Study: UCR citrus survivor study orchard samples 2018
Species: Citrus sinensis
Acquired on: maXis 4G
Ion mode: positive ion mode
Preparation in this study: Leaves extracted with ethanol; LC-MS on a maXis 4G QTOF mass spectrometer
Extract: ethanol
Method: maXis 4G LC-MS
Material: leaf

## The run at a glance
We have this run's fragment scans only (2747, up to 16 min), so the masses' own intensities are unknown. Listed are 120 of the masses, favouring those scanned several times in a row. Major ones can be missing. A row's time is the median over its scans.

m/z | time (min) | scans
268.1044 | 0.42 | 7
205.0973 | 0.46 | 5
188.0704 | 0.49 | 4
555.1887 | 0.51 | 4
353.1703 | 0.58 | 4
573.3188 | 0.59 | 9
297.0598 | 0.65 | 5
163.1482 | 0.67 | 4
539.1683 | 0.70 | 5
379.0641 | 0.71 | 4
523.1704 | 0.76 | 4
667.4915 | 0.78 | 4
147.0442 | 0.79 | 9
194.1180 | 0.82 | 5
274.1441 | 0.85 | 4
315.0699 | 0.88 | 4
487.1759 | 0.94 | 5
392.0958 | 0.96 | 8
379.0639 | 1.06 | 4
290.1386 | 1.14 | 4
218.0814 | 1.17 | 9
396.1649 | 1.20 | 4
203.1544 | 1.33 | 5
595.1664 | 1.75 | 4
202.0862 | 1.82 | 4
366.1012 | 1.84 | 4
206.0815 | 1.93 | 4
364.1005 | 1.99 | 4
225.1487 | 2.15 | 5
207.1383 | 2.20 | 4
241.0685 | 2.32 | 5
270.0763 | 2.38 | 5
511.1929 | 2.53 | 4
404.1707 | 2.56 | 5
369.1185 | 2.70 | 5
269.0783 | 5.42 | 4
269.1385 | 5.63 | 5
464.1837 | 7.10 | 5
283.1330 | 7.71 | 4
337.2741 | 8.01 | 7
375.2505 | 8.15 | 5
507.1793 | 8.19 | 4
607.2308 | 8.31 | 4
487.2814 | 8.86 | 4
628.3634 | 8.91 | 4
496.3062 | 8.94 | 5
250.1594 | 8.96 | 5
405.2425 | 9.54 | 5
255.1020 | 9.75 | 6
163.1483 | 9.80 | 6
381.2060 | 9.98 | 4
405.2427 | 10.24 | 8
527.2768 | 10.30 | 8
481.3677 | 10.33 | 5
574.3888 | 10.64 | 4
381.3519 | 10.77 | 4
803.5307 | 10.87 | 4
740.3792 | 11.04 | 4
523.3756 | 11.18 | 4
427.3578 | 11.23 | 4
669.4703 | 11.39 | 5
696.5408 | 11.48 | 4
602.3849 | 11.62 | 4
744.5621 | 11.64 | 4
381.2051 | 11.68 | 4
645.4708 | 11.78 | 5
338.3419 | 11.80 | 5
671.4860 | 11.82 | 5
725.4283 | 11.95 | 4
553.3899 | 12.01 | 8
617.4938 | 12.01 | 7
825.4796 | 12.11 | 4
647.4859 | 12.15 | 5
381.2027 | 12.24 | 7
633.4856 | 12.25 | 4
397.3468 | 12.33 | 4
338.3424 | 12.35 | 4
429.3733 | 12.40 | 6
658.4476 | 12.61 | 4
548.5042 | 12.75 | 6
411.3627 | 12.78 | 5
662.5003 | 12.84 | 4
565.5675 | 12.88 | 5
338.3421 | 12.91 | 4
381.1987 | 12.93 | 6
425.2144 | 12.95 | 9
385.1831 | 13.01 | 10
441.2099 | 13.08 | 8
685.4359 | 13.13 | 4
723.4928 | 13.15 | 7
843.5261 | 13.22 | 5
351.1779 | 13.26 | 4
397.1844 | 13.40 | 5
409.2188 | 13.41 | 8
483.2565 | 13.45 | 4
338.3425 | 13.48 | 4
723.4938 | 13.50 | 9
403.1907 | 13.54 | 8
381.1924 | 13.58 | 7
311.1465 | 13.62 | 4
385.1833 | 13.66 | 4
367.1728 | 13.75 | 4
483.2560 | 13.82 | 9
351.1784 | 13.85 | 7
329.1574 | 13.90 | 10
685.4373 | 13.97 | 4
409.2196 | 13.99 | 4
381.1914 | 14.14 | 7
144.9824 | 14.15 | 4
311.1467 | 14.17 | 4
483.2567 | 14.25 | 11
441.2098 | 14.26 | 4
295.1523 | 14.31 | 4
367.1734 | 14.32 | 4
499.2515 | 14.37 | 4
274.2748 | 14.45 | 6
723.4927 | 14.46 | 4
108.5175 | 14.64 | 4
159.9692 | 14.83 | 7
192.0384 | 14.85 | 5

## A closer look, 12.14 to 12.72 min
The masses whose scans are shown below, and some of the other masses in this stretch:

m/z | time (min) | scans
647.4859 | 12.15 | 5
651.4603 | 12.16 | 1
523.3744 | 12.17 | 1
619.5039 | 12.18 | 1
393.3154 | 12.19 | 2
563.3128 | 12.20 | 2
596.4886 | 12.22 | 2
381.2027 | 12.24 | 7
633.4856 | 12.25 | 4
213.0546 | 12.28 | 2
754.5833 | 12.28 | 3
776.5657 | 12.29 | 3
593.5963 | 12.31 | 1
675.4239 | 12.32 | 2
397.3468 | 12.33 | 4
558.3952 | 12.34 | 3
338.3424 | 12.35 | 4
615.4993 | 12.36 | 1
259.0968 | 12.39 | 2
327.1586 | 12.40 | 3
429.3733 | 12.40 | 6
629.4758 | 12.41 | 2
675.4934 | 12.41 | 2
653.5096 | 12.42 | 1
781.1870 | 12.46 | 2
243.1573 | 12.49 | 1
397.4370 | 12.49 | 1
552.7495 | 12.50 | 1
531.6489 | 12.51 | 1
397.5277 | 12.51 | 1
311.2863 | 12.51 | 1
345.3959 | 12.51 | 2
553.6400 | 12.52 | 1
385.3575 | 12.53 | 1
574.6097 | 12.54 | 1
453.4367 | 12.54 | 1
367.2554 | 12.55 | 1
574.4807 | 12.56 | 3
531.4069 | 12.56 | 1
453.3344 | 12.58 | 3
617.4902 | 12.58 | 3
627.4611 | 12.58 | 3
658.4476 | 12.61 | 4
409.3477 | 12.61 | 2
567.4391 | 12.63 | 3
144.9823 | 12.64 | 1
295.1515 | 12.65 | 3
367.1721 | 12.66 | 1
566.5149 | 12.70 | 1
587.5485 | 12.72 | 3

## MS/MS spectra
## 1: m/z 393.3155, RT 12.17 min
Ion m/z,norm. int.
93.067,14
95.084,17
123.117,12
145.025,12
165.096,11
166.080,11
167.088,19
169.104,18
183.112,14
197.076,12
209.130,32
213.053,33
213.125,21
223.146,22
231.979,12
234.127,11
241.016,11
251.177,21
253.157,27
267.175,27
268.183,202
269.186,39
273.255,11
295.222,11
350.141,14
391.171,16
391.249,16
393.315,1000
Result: Best ion formula, uncertain: C28H41O+. This scan alone may not settle the call.
Peaks:
393.315 C28H41O+ (precursor)
268.183 C19H24O+•
267.175 C19H23O+
123.117 C9H15+
Ranked candidates for C28H40O [M+H]+:
Ergosta-4,6,8(14),22-tetraen-3-one, CC(C)C(C)C=CC(C)C1CCC2=C3C=CC4=CC(=O)CCC4(C)C3CCC21C (38%)
not listed (62%)

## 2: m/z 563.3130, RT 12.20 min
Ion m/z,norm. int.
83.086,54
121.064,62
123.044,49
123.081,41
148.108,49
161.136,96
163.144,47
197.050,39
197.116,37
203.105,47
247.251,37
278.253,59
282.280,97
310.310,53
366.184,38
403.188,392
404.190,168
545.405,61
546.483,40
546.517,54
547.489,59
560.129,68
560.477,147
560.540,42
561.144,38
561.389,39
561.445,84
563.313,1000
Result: Fragments with one fitting formula: 123.081 C8H11O+, 83.086 C6H11+. Formula: undetermined. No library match.

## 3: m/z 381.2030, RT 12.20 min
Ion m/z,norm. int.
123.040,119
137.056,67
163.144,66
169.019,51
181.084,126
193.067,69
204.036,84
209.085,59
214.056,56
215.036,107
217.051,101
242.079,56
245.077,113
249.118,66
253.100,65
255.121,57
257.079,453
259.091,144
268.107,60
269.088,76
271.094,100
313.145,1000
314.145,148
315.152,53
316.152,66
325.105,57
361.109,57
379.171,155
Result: Best ion formula, uncertain: C22H30NaO4+. This scan alone may not settle the call.

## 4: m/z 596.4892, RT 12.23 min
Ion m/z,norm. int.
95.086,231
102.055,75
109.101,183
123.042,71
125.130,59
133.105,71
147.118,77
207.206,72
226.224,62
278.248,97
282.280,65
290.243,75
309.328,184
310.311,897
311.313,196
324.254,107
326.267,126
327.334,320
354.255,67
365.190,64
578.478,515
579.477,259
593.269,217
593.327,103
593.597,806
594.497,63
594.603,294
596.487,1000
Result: Best ion formula, uncertain: C35H66NO6+.

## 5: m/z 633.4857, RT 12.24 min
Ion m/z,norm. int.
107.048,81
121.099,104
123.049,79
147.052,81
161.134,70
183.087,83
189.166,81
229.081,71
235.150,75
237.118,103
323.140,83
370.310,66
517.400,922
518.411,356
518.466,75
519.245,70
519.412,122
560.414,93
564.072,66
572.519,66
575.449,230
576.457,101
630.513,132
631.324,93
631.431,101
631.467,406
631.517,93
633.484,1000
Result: Formula: undetermined. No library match.

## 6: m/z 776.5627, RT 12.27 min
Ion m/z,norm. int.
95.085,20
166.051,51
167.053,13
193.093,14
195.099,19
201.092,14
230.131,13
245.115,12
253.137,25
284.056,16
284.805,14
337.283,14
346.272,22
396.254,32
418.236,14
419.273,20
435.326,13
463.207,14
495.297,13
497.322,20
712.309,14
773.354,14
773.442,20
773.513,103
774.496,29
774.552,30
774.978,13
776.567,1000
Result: Ion formula C43H79NNaO9+; adduct and structure open. This ion alone may not settle the call.

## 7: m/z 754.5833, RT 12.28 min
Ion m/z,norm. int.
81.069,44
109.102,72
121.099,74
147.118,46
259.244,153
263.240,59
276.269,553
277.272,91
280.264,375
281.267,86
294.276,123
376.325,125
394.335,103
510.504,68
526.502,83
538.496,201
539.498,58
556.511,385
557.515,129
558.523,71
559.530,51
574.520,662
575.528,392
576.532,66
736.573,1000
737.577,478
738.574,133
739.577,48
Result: Ion C43H80NO9+, likely [M+H]+ of C43H79NO9; structure open.
Peaks:
736.573 C43H78NO8+
575.528 C37H69NO3+•
574.520 C37H68NO3+
559.530 C34H71O5+
558.523 C37H68NO2+
556.511 C37H66NO2+
510.504 C36H64N+
280.264 C18H34NO+
276.269 C19H34N+
147.118 C11H15+
109.102 C8H13+
81.069 C6H9+

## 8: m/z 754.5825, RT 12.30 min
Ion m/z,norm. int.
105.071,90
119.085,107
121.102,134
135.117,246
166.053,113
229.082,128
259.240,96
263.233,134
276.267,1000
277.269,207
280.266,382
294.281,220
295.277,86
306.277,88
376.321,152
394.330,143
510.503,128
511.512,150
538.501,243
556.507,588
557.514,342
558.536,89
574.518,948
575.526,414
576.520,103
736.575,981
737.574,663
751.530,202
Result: Probably HexCer 37:3;O3, C43H79NO9, as [M+H]+. This scan alone may not settle the call.
Peaks:
736.575 C43H78NO8+
575.526 C34H71O6+
574.518 C37H68NO3+
557.514 C34H69O5+
556.507 C37H66NO2+
511.512 C36H65N+•
510.503 C36H64N+
394.330 C24H44NO3+
376.321 C24H42NO2+
306.277 C20H36NO+
276.267 C19H34N+
135.117 C10H15+
119.085 C9H11+

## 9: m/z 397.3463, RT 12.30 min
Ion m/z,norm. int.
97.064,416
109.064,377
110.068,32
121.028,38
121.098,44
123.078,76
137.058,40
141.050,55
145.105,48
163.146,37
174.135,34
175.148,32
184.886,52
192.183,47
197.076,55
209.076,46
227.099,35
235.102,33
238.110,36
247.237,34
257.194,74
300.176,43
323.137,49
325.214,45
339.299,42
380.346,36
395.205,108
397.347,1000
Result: Best ion formula, uncertain: C28H45O+. Likely class: Steroids and steroid derivatives.
Peaks:
397.347 C28H45O+ (precursor)
175.148 C13H19+
109.064 C7H9O+
97.064 C6H9O+
Ranked candidates for C28H44O [M+H]+:
C=CC(C)CCCC(C)C1CCC2C3CCC4=CC(=O)CCC4(C)C3CCC12C (14%)
C=C(C)C(C)CCC(C)C1CCC2C3CCC4=CC(=O)CCC4(C)C3CCC12C (8%)
CC(C)=C(C)CCC(C)C1CCC2C3CCC4=CC(=O)CCC4(C)C3CCC12C (7%)
CC(C)C(C)C=CC(C)C1CCC2C3CCC4=CC(=O)CCC4(C)C3CCC12C (6%)
Ergosta-4,24(28)-dien-3-one, C=C(CCC(C)C1CCC2C3CCC4=CC(=O)CCC4(C)C3CCC12C)C(C)C (4%)
not listed (61%)

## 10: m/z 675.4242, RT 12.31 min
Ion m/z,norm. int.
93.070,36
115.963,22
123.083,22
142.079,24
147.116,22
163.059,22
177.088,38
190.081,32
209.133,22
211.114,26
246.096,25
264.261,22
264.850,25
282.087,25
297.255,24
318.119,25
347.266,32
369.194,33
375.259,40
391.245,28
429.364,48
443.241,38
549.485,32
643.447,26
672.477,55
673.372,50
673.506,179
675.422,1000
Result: Fragments with one fitting formula: 93.070 C7H9+. Formula: undetermined. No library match.

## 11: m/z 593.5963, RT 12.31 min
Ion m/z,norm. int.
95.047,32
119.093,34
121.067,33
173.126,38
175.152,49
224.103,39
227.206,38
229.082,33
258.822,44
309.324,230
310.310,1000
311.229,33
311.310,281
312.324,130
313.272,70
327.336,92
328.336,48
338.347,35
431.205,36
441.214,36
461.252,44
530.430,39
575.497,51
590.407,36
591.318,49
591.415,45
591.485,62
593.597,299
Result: Ion C38H77N2O2+, likely [M+H]+ of C38H76N2O2; structure open. Likely class: Fatty Acyls.
Peaks:
593.597 C38H77N2O2+ (precursor)
327.336 C20H43N2O+
310.310 C20H40NO+
Ranked candidates for C38H76N2O2 [M+H]+:
CCCCCCCCCCCCCCCCCC(=O)NCCNC(=O)CCCCCCCCCCCCCCCCC (48%)
CC(C)CCCCCCCCCCCCCCC(=O)NCCNC(=O)CCCCCCCCCCCCCCC(C)C (9%)
not listed (43%)

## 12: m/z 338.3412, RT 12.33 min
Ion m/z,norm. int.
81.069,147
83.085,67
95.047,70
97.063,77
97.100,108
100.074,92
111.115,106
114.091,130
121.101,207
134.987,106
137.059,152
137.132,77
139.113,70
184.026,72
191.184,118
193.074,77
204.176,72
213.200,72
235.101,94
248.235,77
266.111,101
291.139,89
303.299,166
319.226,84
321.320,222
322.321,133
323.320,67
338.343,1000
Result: Best ion formula, uncertain: C22H44NO+.

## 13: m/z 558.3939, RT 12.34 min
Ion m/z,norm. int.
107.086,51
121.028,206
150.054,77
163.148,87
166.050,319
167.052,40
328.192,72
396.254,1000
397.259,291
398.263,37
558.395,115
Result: Fragments with one fitting formula: 163.148 C12H19+, 107.086 C8H11+. Formula: undetermined. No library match.

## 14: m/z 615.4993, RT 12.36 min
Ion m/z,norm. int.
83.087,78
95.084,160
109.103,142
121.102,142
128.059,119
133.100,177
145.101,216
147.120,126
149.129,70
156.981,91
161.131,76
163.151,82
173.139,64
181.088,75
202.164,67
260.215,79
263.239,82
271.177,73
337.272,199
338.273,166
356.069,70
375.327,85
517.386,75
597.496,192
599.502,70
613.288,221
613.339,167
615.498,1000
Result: Best ion formula, uncertain: C39H67O5+.

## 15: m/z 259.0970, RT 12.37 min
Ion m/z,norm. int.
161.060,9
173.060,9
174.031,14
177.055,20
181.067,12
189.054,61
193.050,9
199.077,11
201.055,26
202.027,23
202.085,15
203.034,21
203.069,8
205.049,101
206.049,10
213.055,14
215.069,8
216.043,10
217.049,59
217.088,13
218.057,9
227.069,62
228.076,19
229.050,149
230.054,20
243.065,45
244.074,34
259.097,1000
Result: Ion formula C15H15O4+; adduct and structure open. Likely class: Coumarins and derivatives.
Peaks:
259.097 C15H15O4+ (precursor)
243.065 C14H11O4+
229.050 C13H9O4+
227.069 C14H11O3+
217.049 C12H9O4+
213.055 C13H9O3+
205.049 C11H9O4+
203.069 C12H11O3+
203.034 C11H7O4+
202.027 C11H6O4+•
201.055 C12H9O3+
193.050 C10H9O4+
189.054 C11H9O3+
177.055 C10H9O3+
173.060 C11H9O2+
161.060 C10H9O2+

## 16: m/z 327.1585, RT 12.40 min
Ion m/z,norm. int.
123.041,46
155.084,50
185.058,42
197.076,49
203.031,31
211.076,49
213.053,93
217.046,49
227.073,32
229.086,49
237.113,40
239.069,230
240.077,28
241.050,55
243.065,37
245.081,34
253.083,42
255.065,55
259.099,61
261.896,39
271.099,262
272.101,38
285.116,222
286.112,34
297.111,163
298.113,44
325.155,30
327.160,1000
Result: Best ion formula, uncertain: C20H23O4+. This scan alone may not settle the call.

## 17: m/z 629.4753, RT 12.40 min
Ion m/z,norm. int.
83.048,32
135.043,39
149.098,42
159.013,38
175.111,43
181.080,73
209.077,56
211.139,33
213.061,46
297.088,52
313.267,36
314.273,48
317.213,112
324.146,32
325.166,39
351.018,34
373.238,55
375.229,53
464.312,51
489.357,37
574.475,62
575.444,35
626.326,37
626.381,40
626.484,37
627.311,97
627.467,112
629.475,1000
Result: Best ion formula, uncertain: C37H66NaO6+. This scan alone may not settle the call.

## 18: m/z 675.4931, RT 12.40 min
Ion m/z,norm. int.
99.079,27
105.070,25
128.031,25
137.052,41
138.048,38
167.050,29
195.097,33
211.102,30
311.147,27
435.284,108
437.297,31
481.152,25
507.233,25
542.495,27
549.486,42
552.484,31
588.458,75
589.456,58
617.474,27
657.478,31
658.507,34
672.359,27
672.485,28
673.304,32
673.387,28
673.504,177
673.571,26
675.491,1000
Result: Best ion formula, uncertain: C37H68N2NaO7+. This ion alone may not settle the call.

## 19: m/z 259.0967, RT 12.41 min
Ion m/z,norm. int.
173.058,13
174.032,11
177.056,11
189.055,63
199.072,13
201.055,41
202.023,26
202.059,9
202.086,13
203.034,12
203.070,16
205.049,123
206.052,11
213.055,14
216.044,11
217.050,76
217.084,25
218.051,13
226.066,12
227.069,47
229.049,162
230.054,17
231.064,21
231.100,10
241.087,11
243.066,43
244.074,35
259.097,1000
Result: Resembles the [M+H]+ spectrum of Heteropeucenin, Methyl Ether (COc1cc(O)c2c(=O)cc(C)oc2c1CC=C(C)C, m/z 275.1278); the precursor differs by -CH4. Ion C15H15O4+, neutral C15H14O4. Treat the relationship as a lead only.
Peaks:
259.097 C15H15O4+ (precursor)
243.066 C14H11O4+
231.064 C13H11O4+
229.049 C13H9O4+
227.069 C14H11O3+
217.050 C12H9O4+
213.055 C13H9O3+
205.049 C11H9O4+
203.070 C12H11O3+
203.034 C11H7O4+
201.055 C12H9O3+
189.055 C11H9O3+

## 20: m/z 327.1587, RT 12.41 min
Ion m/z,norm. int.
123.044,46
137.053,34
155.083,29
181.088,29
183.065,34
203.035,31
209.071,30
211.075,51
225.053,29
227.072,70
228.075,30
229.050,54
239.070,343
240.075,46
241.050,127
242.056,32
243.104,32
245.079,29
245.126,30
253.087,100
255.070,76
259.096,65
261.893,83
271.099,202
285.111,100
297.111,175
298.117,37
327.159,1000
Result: Ion C20H23O4+, likely [M+H]+ of C20H22O4; structure open.
Peaks:
297.111 C18H17O4+
285.111 C17H17O4+
259.096 C15H15O4+
241.050 C14H9O4+
239.070 C15H11O3+
229.050 C13H9O4+
211.075 C14H11O2+
203.035 C11H7O4+
183.065 C9H11O4+
123.044 C7H7O2+
Ranked candidates for C20H22O4 [M+H]+:
Dentatin, C=CC(C)(C)c1c2c(c(OC)c3ccc(=O)oc13)C=CC(C)(C)O2 (29%)
C=CC(C)(C)c1c(OC)c2c(c3ccc(=O)oc13)OC(C)(C)C=C2 (17%)
not listed (54%)

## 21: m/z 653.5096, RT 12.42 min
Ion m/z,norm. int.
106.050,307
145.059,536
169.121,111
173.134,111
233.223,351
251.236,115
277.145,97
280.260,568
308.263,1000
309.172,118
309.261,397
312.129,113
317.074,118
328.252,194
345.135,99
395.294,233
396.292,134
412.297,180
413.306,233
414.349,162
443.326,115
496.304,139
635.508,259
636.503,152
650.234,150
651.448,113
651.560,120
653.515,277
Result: Best ion formula, uncertain: C37H69N2O7+. This scan alone may not settle the call.

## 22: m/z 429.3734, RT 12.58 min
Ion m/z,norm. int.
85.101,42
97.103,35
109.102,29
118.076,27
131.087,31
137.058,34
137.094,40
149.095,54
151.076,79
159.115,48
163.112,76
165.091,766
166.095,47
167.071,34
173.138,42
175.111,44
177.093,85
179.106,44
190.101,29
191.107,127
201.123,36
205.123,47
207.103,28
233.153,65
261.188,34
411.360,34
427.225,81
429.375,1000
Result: Ion formula C29H49O2+; adduct and structure open.
Peaks:
429.375 C29H49O2+ (precursor)
411.360 C29H47O+
233.153 C15H21O2+
205.123 C13H17O2+
191.107 C12H15O2+
179.106 C11H15O2+
175.111 C12H15O+
165.091 C10H13O2+
163.112 C11H15O+
151.076 C9H11O2+
149.095 C10H13O+
85.101 C6H13+

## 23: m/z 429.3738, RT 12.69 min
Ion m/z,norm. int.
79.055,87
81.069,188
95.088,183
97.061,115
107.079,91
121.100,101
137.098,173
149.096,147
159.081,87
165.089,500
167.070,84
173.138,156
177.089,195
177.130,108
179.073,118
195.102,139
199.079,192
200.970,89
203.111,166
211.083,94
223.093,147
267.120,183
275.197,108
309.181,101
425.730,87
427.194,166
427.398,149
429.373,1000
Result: Ion formula C29H49O2+; adduct and structure open. This scan alone may not settle the call. Some main peaks are unassigned, so the spectrum may be mixed.

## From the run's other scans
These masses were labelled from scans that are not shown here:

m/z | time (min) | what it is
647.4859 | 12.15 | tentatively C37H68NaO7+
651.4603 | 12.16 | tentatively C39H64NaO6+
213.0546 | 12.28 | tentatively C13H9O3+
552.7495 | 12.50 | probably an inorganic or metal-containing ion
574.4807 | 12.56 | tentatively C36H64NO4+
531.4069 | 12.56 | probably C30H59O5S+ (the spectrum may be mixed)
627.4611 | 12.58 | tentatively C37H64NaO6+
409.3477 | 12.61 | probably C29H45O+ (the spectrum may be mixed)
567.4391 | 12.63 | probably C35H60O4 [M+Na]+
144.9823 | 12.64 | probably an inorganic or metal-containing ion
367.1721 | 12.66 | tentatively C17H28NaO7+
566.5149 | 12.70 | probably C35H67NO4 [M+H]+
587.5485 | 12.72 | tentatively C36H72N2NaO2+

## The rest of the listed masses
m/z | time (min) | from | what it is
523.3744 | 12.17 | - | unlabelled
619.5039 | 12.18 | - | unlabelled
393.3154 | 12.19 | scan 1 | tentatively C28H41O+
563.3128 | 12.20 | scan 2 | unlabelled
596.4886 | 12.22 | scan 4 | tentatively C35H66NO6+
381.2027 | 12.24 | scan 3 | tentatively C22H30NaO4+
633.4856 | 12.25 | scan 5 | unlabelled
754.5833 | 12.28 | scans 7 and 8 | likely HexCer 37:3;O3, C43H79NO9 [M+H]+
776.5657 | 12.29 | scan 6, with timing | probably [M+Na]+ of the molecule that gives 754.5833 (likely HexCer 37:3;O3)
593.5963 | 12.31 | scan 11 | probably C38H76N2O2 [M+H]+
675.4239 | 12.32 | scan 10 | unlabelled
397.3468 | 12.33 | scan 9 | tentatively C28H45O+
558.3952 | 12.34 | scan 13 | unlabelled
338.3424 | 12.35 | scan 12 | tentatively C22H44NO+
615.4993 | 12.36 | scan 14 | tentatively C39H67O5+
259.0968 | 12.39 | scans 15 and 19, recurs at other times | probably C15H14O4 [M+H]+ (perhaps background, or a peak's tail)
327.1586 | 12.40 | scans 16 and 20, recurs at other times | probably C20H22O4 [M+H]+ (perhaps background, or a peak's tail)
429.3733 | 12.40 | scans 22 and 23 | C29H49O2+
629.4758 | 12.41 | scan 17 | tentatively C37H66NaO6+
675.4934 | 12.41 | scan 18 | tentatively C37H68N2NaO7+
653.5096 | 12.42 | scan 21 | tentatively C37H69N2O7+
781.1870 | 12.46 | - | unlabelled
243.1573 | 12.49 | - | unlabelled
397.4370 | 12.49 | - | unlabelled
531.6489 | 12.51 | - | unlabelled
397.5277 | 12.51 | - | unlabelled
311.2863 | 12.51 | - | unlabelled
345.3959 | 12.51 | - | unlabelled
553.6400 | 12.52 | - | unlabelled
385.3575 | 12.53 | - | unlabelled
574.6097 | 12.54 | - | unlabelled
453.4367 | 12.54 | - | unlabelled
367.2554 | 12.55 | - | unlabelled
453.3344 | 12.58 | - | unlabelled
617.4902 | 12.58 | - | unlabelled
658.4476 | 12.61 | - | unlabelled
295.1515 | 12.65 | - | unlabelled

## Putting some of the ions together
- At 12.28 min, 2 masses probably come from one molecule, likely HexCer 37:3;O3 (C43H79NO9): 754.5833 [M+H]+ and 776.5657 [M+Na]+.